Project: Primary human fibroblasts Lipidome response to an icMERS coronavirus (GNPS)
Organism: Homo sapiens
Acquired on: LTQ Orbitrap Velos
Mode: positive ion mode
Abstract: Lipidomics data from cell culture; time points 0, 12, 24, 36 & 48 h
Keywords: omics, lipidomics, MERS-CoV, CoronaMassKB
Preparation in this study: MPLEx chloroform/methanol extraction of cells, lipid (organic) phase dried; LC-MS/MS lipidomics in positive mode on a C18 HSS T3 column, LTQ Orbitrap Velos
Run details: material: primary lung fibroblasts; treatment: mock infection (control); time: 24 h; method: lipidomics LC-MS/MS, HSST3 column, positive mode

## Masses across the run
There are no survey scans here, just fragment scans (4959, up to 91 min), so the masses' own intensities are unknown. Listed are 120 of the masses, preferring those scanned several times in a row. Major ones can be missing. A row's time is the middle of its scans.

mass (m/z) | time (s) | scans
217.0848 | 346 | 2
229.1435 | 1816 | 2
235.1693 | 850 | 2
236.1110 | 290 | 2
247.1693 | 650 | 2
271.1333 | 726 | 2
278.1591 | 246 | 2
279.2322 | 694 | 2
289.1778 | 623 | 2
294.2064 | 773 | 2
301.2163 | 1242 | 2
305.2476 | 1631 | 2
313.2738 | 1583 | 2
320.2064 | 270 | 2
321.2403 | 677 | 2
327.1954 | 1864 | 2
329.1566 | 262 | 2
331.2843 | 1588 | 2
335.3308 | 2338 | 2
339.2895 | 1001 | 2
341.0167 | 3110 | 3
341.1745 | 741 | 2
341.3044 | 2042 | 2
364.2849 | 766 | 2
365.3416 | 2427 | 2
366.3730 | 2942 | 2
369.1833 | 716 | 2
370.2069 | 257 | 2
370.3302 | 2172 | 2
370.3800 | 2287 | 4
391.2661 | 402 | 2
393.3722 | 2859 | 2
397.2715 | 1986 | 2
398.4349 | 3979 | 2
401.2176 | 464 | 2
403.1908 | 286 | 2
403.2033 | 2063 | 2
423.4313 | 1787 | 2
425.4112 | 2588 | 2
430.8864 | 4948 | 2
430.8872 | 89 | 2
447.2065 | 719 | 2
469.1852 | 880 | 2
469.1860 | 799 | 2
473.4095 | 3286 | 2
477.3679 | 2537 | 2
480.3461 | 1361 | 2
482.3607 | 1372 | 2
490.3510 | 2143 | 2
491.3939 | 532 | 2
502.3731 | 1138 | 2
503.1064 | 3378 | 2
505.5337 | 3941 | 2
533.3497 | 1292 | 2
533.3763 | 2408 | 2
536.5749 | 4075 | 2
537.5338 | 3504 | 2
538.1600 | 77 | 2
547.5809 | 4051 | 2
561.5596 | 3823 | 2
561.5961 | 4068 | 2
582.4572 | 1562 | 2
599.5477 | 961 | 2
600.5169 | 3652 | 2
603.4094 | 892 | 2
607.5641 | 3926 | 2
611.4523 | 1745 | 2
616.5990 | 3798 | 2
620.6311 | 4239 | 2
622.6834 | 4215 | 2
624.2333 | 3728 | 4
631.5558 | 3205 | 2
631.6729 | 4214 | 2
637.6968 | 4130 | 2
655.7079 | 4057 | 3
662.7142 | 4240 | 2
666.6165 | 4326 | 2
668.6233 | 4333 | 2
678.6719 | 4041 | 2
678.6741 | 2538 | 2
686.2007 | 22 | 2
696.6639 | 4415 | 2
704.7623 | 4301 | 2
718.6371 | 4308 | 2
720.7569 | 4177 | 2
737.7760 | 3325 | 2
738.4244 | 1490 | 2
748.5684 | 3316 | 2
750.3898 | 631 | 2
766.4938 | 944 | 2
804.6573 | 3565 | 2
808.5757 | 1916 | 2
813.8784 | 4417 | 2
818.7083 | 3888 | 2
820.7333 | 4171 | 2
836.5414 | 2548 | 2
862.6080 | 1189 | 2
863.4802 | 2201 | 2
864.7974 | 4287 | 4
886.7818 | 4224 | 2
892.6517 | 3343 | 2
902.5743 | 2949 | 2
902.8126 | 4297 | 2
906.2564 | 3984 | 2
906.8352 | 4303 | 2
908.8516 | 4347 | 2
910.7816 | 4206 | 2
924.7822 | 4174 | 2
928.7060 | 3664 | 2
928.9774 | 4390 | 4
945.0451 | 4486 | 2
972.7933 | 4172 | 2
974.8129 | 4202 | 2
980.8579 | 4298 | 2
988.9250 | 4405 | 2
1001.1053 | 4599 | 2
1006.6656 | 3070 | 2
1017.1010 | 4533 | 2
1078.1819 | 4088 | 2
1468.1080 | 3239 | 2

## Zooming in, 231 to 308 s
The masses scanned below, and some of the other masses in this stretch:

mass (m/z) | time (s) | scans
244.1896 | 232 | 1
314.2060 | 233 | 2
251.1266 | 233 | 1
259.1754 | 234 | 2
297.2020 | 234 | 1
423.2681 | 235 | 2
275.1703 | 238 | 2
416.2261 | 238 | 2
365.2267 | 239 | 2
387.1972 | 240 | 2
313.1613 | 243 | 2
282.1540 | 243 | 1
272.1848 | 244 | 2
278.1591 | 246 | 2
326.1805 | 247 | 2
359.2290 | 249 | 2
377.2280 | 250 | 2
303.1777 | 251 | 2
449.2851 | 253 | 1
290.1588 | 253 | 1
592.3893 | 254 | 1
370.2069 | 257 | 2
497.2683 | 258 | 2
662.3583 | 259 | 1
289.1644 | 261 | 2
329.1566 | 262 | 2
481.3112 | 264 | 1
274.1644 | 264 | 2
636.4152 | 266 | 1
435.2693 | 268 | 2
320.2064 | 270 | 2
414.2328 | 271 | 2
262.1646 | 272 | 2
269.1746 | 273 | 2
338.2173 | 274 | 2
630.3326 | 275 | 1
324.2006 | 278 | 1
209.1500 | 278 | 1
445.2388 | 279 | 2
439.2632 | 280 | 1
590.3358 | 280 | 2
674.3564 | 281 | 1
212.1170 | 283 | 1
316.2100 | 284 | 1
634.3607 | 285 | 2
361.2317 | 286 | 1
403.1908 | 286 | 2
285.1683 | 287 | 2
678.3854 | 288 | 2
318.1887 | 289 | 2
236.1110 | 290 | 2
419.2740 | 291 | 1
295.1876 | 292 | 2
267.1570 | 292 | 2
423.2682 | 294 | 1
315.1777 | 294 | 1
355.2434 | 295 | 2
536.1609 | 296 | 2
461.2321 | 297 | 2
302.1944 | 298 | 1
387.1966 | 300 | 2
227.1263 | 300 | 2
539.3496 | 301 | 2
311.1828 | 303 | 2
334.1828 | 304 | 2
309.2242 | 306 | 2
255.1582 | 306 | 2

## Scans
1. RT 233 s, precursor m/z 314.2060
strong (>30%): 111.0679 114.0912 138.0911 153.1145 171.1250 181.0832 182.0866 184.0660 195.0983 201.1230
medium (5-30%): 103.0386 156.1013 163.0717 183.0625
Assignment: Low-mass fragments fit 103.0386 C4H7O3+.

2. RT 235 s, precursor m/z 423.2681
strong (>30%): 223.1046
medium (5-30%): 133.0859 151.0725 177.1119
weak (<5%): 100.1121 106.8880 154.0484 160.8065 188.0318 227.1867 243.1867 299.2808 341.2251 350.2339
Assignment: Formula candidates: C19H39N2O8+ 0.10.

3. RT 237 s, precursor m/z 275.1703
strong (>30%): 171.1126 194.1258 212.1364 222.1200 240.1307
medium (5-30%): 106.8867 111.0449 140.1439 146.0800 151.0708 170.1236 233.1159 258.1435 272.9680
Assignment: Mass differences fit NH3 to 258.1435. Low-mass fragments fit 146.0800 C6H12NO3+.

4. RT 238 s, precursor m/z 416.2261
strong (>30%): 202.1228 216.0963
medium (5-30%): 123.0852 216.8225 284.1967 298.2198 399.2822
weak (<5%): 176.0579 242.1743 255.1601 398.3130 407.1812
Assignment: Ion formula C20H34NO8+; adduct and structure open. A better scan would help confirm this. Some main peaks are unassigned, so the spectrum may be mixed.

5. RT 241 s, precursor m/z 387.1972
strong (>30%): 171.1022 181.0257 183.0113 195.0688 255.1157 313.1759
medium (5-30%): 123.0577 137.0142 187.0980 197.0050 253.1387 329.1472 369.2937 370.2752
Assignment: Ion formula probably C17H32NaO8+. A better scan would help confirm this. Some main peaks are unassigned, so the spectrum may be mixed.

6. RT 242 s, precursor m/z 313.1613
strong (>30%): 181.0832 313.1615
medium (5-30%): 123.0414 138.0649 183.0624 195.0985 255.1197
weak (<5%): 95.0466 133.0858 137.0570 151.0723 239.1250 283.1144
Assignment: Ion C14H26NaO6+, likely [M+Na]+ of C14H26O6; structure open.
Peak formulas, by exact mass:
313.1615 C14H26NaO6+ (precursor)
195.0985 C9H16NaO3+ (C5H10O3 lost)
183.0624 C7H12NaO4+ (C7H14O2 lost)
181.0832 C8H14NaO3+ (C6H12O3 lost)
123.0414 C5H8NaO2+ (C9H18O4 lost)

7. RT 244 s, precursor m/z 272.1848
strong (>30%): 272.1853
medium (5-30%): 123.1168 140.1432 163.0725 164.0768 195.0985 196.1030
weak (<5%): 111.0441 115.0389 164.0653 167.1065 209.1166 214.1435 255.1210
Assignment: Ion formula probably C14H26NO4+. This ion alone may not settle the call.

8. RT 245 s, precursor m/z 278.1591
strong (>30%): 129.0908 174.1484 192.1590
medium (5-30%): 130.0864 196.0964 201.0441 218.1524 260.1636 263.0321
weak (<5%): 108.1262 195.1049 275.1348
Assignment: Mass differences fit C3H2O3 to 192.1590. Formula candidates: C12H24NO6+ 0.59. Under C12H24NO6+: fragment formulas: 196.0964 C10H14NO3+, 192.1590 C9H22NO3+, 174.1484 C9H20NO2+, 130.0864 C6H12NO2+, 129.0908 C7H13O2+.

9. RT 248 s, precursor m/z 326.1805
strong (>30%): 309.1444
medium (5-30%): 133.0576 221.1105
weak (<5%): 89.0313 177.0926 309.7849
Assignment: Ion formula C13H28NO8+; adduct and structure open. A better scan would help confirm this.

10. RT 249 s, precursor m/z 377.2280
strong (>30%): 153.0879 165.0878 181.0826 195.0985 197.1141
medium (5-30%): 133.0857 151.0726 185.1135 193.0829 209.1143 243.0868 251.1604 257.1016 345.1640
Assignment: Formula candidates: C17H33N2O7+ 0.20.

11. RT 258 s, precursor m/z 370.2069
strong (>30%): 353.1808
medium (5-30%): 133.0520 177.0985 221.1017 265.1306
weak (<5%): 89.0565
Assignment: Mass differences fit NH3 to 353.1808. Formula candidates: C15H32NO9+ 0.64. Top candidate: [M+NH4]+ of C15H28O9. Under C15H32NO9+: fragment formulas: 353.1808 C15H29O9+, 221.1017 C9H17O6+.

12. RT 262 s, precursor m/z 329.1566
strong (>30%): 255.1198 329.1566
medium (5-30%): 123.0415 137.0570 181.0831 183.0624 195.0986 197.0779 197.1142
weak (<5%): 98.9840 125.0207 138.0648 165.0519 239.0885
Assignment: Mass differences fit C5H8O4 to 197.1142. Formula candidates: C14H26NaO7+ 0.12.

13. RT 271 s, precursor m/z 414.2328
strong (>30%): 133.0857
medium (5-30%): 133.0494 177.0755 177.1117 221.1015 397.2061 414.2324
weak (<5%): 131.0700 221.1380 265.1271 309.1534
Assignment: Formula candidates: C17H36NO10+ 0.59; C21H36NO5S+ 0.20. Top candidate: [M+NH4]+ of C17H32O10. Under C17H36NO10+: fragments: 397.2061 C17H33O10+, 221.1015 C9H17O6+, 177.1117 C8H17O4+, 177.0755 C7H13O5+, 133.0857 C6H13O3+, 133.0494 C5H9O4+, 131.0700 C6H11O3+.

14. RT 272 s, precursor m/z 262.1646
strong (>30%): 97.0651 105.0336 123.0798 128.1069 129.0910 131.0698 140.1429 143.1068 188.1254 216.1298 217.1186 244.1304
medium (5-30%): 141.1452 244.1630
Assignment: Low-mass fragments fit 140.1429 C9H18N+. Formula candidates: C12H24NO5+ 0.22.

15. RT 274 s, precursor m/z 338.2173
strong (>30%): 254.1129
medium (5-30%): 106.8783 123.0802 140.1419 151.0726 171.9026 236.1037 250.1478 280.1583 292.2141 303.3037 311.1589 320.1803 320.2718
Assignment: Mass differences fit CH2O2 to 292.2141. Low-mass fragments fit 140.1419 C9H18N+. Formula candidates: C15H32NO7+ 0.08.

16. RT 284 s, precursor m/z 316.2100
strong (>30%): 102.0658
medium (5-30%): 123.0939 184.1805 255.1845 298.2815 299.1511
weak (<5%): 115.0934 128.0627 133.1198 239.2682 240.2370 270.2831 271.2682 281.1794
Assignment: Ion formula C16H30NO5+; adduct and structure open. A better scan would help confirm this.

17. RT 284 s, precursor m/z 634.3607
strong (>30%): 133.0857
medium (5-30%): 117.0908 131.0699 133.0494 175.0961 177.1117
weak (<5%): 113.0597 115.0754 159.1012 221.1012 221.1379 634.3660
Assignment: Ion C27H56NO15+, likely [M+NH4]+ of C27H52O15; structure open.
Peak formulas, by exact mass:
634.3660 C27H56NO15+ (precursor)
221.1012 C9H17O6+
177.1117 C8H17O4+
175.0961 C8H15O4+
133.0857 C6H13O3+
133.0494 C5H9O4+
131.0699 C6H11O3+
117.0908 C6H13O2+
115.0754 C6H11O2+
Chance of each structure for C27H52O15 [M+NH4]+:
9% C=COCCOCCOCCOCCOCCOCCOCCOCCOCCOCCOCCOCCOC(=O)O (in silico)
3% CC(=O)OCCOCCOCCOCCOCCOCCOCCOCCOCCOCCOCCOCCC(=O)O
3% C=COC(=O)OCCOCCOCCOCCOCCOCCOCCOCCOCCOCCOCCOCCO (in silico)
85% other

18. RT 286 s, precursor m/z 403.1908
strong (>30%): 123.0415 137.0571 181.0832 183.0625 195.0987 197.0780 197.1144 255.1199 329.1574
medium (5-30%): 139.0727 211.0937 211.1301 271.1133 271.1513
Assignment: Ion C17H32NaO9+, likely [M+Na]+ of C17H32O9; structure open.
Peak formulas, by exact mass:
271.1513 C12H24NaO5+ (C5H8O4 lost)
271.1133 C11H20NaO6+ (C6H12O3 lost)
255.1199 C11H20NaO5+ (C6H12O4 lost)
211.1301 C10H20NaO3+ (C7H12O6 lost)
211.0937 C9H16NaO4+ (C8H16O5 lost)
197.1144 C9H18NaO3+
197.0780 C8H14NaO4+
195.0987 C9H16NaO3+
183.0625 C7H12NaO4+
181.0832 C8H14NaO3+
139.0727 C6H12NaO2+
137.0571 C6H10NaO2+
123.0415 C5H8NaO2+

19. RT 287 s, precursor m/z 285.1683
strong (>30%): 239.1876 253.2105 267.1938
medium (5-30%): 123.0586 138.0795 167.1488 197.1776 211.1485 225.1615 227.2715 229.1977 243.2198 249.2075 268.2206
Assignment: Ion formula probably C15H25O5+. A better scan would help confirm this. Some main peaks are unassigned, so the spectrum may be mixed.

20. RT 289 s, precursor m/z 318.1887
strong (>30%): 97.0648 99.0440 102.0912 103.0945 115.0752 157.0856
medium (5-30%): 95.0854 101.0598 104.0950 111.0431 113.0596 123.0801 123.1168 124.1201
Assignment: Ion formula probably C15H28NO6+.
Peak formulas, by exact mass:
157.0856 C8H13O3+ (C7H15NO3 lost)
123.1168 C9H15+ (C6H13NO6 lost)
123.0801 C8H11O+ (C7H17NO5 lost)
115.0752 C6H11O2+
113.0596 C6H9O2+
111.0431 C6H7O2+
101.0598 C5H9O2+
99.0440 C5H7O2+
97.0648 C6H9O+
95.0854 C7H11+

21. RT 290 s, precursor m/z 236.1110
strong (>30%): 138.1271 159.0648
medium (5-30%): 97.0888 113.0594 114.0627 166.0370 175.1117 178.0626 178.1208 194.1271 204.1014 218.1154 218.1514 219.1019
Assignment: Formula candidates: C9H18NO6+ 0.14.

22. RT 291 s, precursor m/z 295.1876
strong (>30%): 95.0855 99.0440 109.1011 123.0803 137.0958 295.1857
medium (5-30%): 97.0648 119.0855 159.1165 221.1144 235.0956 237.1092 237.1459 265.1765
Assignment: Mass differences fit CH2O to 265.1765. Formula candidates: C12H27N2O6+ 0.31.

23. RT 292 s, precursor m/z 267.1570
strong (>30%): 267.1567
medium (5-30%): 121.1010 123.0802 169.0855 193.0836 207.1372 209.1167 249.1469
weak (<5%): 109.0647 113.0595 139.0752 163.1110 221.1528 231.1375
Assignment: Ion C15H23O4+, likely [M+H]+ of C15H22O4; structure open.
Peak formulas, by exact mass:
267.1567 C15H23O4+ (precursor)
249.1469 C15H21O3+ (H2O lost)
231.1375 C15H19O2+ (2 H2O lost)
221.1528 C14H21O2+ (CH2O2 lost)
209.1167 C12H17O3+ (C3H6O lost)
207.1372 C13H19O2+ (C2H4O2 lost)
169.0855 C9H13O3+ (C6H10O lost)
163.1110 C11H15O+ (C4H8O3 lost)
139.0752 C8H11O2+ (C7H12O2 lost)
123.0802 C8H11O+ (C7H12O3 lost)
121.1010 C9H13+ (C6H10O4 lost)
113.0595 C6H9O2+ (C9H14O2 lost)
109.0647 C7H9O+ (C8H14O3 lost)

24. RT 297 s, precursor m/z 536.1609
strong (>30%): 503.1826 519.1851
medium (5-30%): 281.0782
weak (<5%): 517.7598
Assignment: Likely siloxane background ion. A better scan would help confirm this.

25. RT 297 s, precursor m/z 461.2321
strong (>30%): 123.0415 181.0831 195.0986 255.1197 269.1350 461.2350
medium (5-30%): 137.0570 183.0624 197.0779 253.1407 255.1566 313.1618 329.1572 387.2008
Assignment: Unknown.

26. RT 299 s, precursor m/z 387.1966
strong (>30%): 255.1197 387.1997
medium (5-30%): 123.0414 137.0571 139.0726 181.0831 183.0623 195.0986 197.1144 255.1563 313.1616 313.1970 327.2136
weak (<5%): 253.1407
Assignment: Ion C17H32NaO8+, likely [M+Na]+ of C17H32O8; structure open.
Peak formulas, by exact mass:
387.1997 C17H32NaO8+ (precursor)
313.1970 C15H30NaO5+ (C2H2O3 lost)
255.1563 C12H24NaO4+ (C5H8O4 lost)
255.1197 C11H20NaO5+ (C6H12O3 lost)
197.1144 C9H18NaO3+ (C8H14O5 lost)
195.0986 C9H16NaO3+ (C8H16O5 lost)
183.0623 C7H12NaO4+
181.0831 C8H14NaO3+
139.0726 C6H12NaO2+
137.0571 C6H10NaO2+
123.0414 C5H8NaO2+

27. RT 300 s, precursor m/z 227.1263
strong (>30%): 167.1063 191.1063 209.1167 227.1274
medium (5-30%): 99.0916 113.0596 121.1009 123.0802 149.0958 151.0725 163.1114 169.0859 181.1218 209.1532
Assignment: Ion C12H19O4+, likely [M+H]+ of C12H18O4; structure open.
Peak formulas, by exact mass:
227.1274 C12H19O4+ (precursor)
209.1167 C12H17O3+ (H2O lost)
191.1063 C12H15O2+ (2 H2O lost)
181.1218 C11H17O2+ (CH2O2 lost)
169.0859 C9H13O3+ (C3H6O lost)
167.1063 C10H15O2+ (C2H4O2 lost)
163.1114 C11H15O+ (CH2O2 + H2O lost)
149.0958 C10H13O+ (C2H6O3 lost)
123.0802 C8H11O+ (C4H8O3 lost)
121.1009 C9H13+ (C3H6O4 lost)
113.0596 C6H9O2+ (C6H10O2 lost)

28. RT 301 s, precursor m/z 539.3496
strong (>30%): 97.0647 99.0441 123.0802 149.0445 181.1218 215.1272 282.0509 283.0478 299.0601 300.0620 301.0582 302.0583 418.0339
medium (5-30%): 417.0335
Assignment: Unassigned.

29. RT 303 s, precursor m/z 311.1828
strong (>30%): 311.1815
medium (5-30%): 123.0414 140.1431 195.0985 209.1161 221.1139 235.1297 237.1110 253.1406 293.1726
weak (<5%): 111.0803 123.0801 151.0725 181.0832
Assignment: Mass differences fit H2O to 293.1726. Low-mass fragments fit 140.1431 C9H18N+.

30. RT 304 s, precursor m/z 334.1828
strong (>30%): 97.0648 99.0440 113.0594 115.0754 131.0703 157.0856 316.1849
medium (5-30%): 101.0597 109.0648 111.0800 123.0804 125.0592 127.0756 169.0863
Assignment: Ion formula probably C15H28NO7+. This spectrum alone may not be enough to confirm it.
Peak formulas, by exact mass:
169.0863 C9H13O3+ (C6H15NO4 lost)
157.0856 C8H13O3+ (C7H15NO4 lost)
131.0703 C6H11O3+
127.0756 C7H11O2+
125.0592 C7H9O2+
123.0804 C8H11O+
115.0754 C6H11O2+
113.0594 C6H9O2+
111.0800 C7H11O+
109.0648 C7H9O+
101.0597 C5H9O2+
99.0440 C5H7O2+
97.0648 C6H9O+

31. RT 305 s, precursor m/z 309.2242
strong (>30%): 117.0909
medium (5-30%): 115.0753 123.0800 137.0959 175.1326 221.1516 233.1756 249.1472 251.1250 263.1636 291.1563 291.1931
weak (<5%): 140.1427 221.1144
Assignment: Ion C15H33O6+, likely [M+H]+ of C15H32O6; structure open.
Peak formulas, by exact mass:
233.1756 C12H25O4+ (C3H8O2 lost)
221.1516 C14H21O2+
175.1326 C9H19O3+ (C6H14O3 lost)
137.0959 C9H13O+
123.0800 C8H11O+
117.0909 C6H13O2+ (C9H20O4 lost)
115.0753 C6H11O2+

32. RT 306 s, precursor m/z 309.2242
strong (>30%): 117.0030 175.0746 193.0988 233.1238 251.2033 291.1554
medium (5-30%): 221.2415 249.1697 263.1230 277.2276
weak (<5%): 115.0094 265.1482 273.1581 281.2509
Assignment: Ion formula probably C15H33O6+. A better scan would help confirm this. Some main peaks are unassigned, so the spectrum may be mixed.

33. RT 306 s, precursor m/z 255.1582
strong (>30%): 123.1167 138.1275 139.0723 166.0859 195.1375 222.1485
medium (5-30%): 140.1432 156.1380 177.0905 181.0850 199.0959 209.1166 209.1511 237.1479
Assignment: Ion formula probably C14H23O4+.
Peak formulas, by exact mass:
237.1479 C14H21O3+ (H2O lost)
209.1166 C12H17O3+ (C2H6O lost)
199.0959 C10H15O4+ (C4H8 lost)
195.1375 C12H19O2+ (C2H4O2 lost)
181.0850 C10H13O3+ (C4H10O lost)
177.0905 C11H13O2+
123.1167 C9H15+ (C5H8O4 lost)

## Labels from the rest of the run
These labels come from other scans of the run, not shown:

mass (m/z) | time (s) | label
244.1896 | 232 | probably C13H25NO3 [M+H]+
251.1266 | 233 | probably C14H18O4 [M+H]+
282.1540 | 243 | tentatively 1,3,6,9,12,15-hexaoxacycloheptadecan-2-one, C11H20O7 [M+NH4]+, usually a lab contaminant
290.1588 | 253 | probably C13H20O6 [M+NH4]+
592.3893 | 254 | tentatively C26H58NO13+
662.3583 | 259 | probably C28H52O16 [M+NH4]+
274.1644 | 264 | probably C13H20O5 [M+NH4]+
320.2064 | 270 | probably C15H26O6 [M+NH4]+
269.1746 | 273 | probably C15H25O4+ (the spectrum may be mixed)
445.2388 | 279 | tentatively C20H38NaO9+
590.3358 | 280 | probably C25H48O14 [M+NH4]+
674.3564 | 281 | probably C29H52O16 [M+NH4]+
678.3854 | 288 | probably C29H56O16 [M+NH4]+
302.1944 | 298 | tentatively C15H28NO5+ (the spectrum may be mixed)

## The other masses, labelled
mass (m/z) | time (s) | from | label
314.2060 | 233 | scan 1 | no label
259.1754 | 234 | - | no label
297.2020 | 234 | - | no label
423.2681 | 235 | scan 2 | no label
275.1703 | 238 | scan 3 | no label
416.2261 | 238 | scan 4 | probably C20H34NO8+ (the spectrum may be mixed)
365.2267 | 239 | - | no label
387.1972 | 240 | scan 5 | tentatively C17H32NaO8+ (the spectrum may be mixed)
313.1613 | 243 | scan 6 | probably C14H26O6 [M+Na]+
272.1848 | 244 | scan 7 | tentatively C14H26NO4+
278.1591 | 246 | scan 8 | no label
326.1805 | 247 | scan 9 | probably C13H28NO8+
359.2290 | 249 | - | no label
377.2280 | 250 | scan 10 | no label
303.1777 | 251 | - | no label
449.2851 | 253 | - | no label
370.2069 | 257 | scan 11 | no label
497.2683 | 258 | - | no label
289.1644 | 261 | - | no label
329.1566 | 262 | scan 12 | no label
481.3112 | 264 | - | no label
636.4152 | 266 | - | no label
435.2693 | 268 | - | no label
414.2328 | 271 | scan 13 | no label
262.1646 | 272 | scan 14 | no label
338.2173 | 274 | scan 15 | no label
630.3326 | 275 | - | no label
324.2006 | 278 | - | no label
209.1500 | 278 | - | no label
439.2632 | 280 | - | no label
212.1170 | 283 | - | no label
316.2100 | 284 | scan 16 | probably C16H30NO5+
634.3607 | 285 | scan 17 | probably C27H52O15 [M+NH4]+
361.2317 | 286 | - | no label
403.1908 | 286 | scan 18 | probably C17H32O9 [M+Na]+
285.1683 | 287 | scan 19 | tentatively C15H25O5+ (the spectrum may be mixed)
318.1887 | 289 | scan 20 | tentatively C15H28NO6+
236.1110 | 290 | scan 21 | no label
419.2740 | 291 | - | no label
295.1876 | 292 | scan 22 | no label
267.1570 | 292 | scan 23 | probably C15H22O4 [M+H]+
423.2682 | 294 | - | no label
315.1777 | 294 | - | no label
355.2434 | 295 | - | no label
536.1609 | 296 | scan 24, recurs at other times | probably a siloxane background ion (perhaps background, or a peak's tail)
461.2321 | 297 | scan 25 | no label
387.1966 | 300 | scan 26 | probably C17H32O8 [M+Na]+
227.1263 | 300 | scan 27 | probably C12H18O4 [M+H]+
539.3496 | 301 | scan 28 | no label
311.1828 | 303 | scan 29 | no label
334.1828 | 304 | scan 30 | tentatively C15H28NO7+
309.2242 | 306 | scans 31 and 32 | probably C15H32O6 [M+H]+
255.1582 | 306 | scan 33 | tentatively C14H23O4+